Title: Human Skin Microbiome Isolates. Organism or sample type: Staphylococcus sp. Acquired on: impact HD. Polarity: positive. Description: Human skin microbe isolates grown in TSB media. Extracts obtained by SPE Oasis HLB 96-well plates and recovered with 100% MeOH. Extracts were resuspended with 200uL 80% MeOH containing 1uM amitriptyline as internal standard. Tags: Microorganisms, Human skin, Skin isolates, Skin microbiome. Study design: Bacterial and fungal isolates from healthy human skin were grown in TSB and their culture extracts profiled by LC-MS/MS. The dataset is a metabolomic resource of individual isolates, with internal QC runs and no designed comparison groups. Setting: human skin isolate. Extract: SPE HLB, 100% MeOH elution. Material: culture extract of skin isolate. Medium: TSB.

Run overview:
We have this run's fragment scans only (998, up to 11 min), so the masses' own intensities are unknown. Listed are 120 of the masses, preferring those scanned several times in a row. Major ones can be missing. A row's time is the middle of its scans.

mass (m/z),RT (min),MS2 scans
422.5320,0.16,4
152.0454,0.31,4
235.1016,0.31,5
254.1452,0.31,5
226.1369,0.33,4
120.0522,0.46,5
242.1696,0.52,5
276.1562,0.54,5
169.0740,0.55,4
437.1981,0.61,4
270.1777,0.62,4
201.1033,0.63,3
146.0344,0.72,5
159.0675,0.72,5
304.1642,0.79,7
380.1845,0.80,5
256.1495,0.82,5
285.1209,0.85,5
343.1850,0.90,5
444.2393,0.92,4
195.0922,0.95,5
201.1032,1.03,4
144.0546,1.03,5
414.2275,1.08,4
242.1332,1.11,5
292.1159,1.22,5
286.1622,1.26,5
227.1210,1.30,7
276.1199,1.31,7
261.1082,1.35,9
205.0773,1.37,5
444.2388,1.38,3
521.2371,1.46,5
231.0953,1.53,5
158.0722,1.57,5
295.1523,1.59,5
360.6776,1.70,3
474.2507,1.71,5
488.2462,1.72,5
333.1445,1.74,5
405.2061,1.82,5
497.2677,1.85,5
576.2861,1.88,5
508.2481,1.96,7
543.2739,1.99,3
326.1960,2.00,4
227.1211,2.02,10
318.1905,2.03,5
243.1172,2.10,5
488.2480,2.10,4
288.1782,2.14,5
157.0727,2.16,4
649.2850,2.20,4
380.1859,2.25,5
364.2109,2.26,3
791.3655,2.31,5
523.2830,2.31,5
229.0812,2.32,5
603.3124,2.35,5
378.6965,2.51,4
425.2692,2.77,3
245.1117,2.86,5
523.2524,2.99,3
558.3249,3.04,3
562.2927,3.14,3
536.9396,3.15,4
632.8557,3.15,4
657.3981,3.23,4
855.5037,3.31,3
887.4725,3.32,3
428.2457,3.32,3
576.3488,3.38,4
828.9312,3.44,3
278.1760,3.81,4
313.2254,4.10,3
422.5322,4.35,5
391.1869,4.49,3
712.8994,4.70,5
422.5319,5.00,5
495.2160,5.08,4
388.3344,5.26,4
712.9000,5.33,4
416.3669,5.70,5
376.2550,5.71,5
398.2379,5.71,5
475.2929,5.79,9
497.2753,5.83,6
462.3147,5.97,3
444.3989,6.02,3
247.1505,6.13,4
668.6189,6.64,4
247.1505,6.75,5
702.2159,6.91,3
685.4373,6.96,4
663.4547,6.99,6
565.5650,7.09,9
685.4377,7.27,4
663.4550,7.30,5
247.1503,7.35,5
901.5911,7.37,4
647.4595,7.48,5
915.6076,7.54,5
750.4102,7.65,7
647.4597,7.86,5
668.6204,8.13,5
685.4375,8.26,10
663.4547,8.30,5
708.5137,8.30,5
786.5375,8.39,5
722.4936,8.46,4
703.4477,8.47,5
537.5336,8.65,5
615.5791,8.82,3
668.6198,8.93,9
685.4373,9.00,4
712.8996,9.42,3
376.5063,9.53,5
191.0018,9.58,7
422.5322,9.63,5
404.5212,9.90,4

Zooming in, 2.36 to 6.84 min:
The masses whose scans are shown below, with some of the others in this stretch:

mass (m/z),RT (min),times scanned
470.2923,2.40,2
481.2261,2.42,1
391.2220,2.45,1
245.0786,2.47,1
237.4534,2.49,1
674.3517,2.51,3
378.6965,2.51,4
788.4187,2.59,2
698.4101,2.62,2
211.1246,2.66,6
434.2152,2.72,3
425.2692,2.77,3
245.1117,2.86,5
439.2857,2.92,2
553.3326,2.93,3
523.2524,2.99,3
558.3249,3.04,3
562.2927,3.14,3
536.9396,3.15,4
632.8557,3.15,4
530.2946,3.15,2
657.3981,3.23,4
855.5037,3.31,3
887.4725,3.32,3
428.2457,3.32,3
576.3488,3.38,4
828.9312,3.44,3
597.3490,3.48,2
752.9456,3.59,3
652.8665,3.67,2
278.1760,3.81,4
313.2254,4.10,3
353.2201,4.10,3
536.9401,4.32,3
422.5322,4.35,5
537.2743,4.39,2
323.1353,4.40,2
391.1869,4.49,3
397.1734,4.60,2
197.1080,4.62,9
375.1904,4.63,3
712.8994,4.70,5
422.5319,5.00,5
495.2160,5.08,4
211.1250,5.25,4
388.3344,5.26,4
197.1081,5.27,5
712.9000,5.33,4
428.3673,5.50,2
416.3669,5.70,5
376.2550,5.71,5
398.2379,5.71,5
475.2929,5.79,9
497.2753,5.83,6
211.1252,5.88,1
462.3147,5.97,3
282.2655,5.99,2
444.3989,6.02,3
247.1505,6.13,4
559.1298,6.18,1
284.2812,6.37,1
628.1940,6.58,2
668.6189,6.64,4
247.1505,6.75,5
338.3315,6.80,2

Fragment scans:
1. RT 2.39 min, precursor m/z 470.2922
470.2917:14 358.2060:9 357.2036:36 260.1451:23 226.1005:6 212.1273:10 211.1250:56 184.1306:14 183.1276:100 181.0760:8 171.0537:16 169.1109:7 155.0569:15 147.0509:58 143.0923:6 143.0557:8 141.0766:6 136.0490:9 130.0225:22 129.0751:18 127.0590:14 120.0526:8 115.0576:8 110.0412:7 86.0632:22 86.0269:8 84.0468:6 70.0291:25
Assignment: Small ions: 143.0923 C5H11N4O+, 141.0766 C5H9N4O+, 70.0291 C3H4NO+.

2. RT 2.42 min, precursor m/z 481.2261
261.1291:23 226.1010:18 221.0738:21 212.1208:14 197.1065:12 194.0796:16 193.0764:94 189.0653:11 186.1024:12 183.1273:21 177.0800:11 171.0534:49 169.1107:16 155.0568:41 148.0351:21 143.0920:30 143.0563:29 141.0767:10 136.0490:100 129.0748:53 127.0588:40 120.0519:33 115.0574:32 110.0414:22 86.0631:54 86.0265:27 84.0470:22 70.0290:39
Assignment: Small ions: 141.0767 C5H9N4O+, 70.0290 C3H4NO+.

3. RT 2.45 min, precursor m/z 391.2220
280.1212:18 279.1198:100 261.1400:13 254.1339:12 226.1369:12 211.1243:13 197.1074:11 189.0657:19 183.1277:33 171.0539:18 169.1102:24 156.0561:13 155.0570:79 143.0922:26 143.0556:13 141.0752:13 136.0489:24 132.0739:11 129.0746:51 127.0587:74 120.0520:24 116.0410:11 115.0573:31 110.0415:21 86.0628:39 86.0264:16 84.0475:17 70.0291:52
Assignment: Small ions: 156.0561 C9H6N3+, 143.0922 C5H11N4O+, 70.0291 C3H4NO+.

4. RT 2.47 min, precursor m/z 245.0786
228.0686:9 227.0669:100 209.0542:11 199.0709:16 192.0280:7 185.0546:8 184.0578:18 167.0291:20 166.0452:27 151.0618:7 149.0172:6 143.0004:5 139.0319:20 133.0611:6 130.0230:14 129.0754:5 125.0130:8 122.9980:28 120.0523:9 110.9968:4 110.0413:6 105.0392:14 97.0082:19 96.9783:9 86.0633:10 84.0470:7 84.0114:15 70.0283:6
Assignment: Losses from the precursor: H2O to 227.0669. Small ions: 151.0618 C6H7N4O+, 70.0283 C3H4NO+. Ranked ion formulas (unconfirmed): C10H9N6O2+, score 0.12.

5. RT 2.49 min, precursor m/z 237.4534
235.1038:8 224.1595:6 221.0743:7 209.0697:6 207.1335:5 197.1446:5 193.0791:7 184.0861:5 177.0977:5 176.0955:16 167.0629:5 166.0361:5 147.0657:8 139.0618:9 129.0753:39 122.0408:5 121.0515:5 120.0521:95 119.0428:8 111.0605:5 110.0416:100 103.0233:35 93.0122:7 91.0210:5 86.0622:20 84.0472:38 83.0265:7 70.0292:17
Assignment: Not annotated.

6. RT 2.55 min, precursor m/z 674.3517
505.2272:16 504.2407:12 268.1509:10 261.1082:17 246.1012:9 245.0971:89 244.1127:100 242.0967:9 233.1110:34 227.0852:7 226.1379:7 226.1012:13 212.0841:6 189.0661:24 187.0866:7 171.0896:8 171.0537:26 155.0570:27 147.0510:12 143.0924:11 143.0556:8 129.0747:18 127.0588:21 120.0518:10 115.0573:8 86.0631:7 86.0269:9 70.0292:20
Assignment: Small ions: 143.0924 C5H11N4O+, 70.0292 C3H4NO+.

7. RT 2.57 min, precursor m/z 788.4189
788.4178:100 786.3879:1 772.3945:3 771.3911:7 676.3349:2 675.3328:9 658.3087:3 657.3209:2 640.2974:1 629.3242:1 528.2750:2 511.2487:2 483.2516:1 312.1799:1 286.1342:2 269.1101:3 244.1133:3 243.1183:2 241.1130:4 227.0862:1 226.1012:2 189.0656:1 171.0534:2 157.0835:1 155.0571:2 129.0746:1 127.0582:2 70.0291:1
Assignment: Losses from the precursor: NH3 to 771.3911. Small ions: 70.0291 C3H4NO+.

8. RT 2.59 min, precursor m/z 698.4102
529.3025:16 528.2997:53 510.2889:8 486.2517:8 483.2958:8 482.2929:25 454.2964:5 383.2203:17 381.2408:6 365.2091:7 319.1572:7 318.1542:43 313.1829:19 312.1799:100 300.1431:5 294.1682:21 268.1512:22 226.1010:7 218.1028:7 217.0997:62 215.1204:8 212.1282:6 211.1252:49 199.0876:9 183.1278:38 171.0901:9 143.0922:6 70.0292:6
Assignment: Small ions: 143.0922 C5H11N4O+, 70.0292 C3H4NO+.

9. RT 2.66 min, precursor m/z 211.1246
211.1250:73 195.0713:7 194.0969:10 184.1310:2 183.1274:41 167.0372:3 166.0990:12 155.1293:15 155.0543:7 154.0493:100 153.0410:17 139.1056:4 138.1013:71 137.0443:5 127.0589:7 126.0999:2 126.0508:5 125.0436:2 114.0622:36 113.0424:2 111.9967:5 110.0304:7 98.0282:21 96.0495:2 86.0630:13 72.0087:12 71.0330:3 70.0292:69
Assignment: Losses from the precursor: NH3 to 194.0969.

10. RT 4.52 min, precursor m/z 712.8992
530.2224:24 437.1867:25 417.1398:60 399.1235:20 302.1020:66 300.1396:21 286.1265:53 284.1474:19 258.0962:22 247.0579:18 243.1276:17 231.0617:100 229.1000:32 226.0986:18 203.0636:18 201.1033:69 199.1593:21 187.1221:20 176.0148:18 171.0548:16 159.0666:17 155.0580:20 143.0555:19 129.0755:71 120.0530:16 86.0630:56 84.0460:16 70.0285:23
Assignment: Small ions: 159.0666 C8H7N4+, 70.0285 C3H4NO+.

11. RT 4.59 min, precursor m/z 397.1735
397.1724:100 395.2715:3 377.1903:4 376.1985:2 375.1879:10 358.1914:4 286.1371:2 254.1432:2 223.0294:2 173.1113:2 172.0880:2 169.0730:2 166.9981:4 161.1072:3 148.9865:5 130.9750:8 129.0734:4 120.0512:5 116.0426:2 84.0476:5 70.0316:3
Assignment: Tentative composition C20H26N2NaO5+. This scan alone may not settle the call.

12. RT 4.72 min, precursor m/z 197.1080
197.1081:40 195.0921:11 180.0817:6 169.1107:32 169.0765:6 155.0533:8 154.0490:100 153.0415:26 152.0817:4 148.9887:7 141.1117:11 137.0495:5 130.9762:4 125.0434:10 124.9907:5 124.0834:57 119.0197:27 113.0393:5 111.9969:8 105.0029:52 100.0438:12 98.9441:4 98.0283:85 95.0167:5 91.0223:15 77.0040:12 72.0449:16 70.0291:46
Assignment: Small ions: 169.0765 C11H9N2+.

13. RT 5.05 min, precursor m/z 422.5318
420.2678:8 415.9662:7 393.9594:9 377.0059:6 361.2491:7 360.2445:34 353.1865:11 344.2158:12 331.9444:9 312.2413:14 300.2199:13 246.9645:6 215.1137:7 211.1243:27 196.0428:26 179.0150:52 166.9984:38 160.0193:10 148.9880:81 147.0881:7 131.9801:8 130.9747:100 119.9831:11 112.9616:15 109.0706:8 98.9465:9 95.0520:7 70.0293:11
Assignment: Likely inorganic or metal-containing ion. This scan alone may not settle the call. Confidence 0.77.

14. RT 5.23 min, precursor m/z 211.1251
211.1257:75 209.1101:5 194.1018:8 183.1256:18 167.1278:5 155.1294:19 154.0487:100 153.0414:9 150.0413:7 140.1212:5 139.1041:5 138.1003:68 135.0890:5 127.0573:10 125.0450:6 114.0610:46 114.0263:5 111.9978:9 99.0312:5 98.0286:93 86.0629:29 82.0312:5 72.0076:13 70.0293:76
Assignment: No confident match or formula.

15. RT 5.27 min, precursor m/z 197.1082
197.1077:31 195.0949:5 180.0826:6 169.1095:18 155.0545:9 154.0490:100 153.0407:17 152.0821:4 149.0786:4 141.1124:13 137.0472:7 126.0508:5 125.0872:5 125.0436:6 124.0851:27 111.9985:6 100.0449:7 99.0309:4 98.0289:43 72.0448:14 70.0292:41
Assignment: No annotation.

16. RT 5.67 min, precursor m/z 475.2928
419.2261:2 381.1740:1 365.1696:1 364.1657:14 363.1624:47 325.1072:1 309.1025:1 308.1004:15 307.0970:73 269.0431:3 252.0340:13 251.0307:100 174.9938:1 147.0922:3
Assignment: Tentative composition C26H35N8O+. Another ion of the same compound would help confirm this. Much of the strong signal is not assigned to this ion.

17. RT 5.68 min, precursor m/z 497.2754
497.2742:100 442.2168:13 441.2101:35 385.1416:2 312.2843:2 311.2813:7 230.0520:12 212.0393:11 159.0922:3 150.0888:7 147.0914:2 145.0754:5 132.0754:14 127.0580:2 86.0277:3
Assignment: Tentative composition C26H34N8NaO+. This scan alone may not settle the call.

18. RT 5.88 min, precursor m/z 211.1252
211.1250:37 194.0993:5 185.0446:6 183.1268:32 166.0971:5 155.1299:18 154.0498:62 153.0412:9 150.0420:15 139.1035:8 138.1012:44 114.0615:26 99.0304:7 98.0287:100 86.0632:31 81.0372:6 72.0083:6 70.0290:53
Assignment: No annotation.

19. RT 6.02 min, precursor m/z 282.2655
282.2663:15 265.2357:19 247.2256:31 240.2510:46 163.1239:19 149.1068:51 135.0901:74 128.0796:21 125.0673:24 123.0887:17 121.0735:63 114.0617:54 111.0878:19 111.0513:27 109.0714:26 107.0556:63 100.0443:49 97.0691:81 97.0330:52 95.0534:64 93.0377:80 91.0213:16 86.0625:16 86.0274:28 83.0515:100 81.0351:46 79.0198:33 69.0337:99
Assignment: Small ions: 69.0337 C4H5O+.

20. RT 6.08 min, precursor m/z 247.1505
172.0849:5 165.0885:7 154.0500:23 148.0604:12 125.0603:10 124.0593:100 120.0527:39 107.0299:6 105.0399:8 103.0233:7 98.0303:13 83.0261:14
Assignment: Unassigned.

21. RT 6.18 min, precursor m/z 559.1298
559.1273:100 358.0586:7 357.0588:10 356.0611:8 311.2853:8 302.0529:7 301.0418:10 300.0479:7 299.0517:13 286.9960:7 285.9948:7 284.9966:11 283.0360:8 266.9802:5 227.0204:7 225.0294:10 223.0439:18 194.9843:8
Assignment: Tentative composition C26H25ClN6NaO3S+. This scan alone may not settle the call. Confidence 0.69.
Structure candidates for C26H25ClN6O3S [M+Na]+, most likely first: N#CCCN(C1CCCC1)S(=O)(=O)c1ccc(Nc2ncc3c(n2)-c2ccc(Cl)cc2NC(=O)C3)cc1: 0.08; [C-]#[N+]CCN(C1CCCC1)S(=O)(=O)c1ccc(Nc2ncc3c(n2)-c2ccc(Cl)cc2NC(=O)C3)cc1: 0.03; something else: 0.89
Annotated peaks: 299.0517 C20H11OS+; 300.0479 C19H10NOS+; 302.0529 C15H9N3NaO3+; 357.0588 C22H13O3S+; 559.1273 C26H25ClN6NaO3S+ precursor

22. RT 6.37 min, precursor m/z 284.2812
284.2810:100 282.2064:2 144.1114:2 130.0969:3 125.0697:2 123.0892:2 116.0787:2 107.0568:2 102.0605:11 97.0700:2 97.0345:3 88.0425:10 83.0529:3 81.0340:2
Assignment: Small ions: 81.0340 C5H5O+.

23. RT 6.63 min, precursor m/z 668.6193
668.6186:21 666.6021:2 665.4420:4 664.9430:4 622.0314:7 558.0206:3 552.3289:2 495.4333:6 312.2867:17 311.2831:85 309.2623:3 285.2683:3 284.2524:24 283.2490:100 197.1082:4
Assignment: Tentative composition C41H82NO5+. This scan alone may not settle the call.

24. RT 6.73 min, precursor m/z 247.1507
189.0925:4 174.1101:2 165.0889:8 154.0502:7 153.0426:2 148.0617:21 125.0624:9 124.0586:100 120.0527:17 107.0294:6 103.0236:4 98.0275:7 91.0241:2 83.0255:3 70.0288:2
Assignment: No confident match or formula.

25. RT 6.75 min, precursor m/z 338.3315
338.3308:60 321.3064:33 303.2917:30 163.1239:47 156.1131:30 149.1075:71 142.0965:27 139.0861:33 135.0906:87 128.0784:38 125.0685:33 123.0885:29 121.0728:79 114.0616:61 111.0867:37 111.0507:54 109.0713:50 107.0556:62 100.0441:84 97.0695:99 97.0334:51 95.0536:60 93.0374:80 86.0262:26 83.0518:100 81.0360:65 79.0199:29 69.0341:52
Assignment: Unknown.

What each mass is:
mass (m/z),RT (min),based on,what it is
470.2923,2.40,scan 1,unlabelled
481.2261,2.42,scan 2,unlabelled
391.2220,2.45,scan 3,unlabelled
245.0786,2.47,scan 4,unlabelled
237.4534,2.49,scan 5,unlabelled
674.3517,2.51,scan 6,unlabelled
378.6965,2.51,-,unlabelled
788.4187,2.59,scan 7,unlabelled
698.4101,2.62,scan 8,unlabelled
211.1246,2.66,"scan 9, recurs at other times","unlabelled (perhaps background, or a peak's tail)"
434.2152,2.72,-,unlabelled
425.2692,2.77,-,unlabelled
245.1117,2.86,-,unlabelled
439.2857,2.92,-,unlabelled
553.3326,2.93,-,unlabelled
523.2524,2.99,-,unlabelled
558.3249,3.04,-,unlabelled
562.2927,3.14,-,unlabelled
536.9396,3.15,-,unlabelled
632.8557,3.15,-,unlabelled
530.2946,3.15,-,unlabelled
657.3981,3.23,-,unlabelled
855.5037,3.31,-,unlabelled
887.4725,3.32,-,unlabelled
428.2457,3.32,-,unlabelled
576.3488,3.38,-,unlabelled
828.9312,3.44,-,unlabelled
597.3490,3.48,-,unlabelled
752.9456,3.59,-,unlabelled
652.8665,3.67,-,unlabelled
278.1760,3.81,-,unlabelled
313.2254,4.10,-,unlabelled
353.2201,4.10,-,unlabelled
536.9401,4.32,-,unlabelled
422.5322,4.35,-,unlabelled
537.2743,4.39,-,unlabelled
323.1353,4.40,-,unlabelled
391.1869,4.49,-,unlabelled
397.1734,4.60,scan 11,tentatively C20H26N2NaO5+
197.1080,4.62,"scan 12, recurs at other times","unlabelled (perhaps background, or a peak's tail)"
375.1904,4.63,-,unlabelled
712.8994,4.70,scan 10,unlabelled
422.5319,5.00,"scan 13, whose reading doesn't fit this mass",unlabelled
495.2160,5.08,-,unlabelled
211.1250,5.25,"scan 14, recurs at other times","unlabelled (perhaps background, or a peak's tail)"
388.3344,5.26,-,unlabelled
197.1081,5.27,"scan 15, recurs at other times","unlabelled (perhaps background, or a peak's tail)"
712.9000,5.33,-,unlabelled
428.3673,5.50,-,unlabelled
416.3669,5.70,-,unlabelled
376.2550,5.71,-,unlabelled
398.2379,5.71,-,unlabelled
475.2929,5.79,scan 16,tentatively C26H35N8O+ (the spectrum may be mixed)
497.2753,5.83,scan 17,tentatively C26H34N8NaO+
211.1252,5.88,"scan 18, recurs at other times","unlabelled (perhaps background, or a peak's tail)"
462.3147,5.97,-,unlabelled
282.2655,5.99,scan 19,unlabelled
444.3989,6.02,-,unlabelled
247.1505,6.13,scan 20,unlabelled
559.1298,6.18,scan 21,tentatively C26H25ClN6NaO3S+
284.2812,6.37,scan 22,unlabelled
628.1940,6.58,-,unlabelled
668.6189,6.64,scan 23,tentatively C41H82NO5+
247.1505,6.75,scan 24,unlabelled
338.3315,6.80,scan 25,unlabelled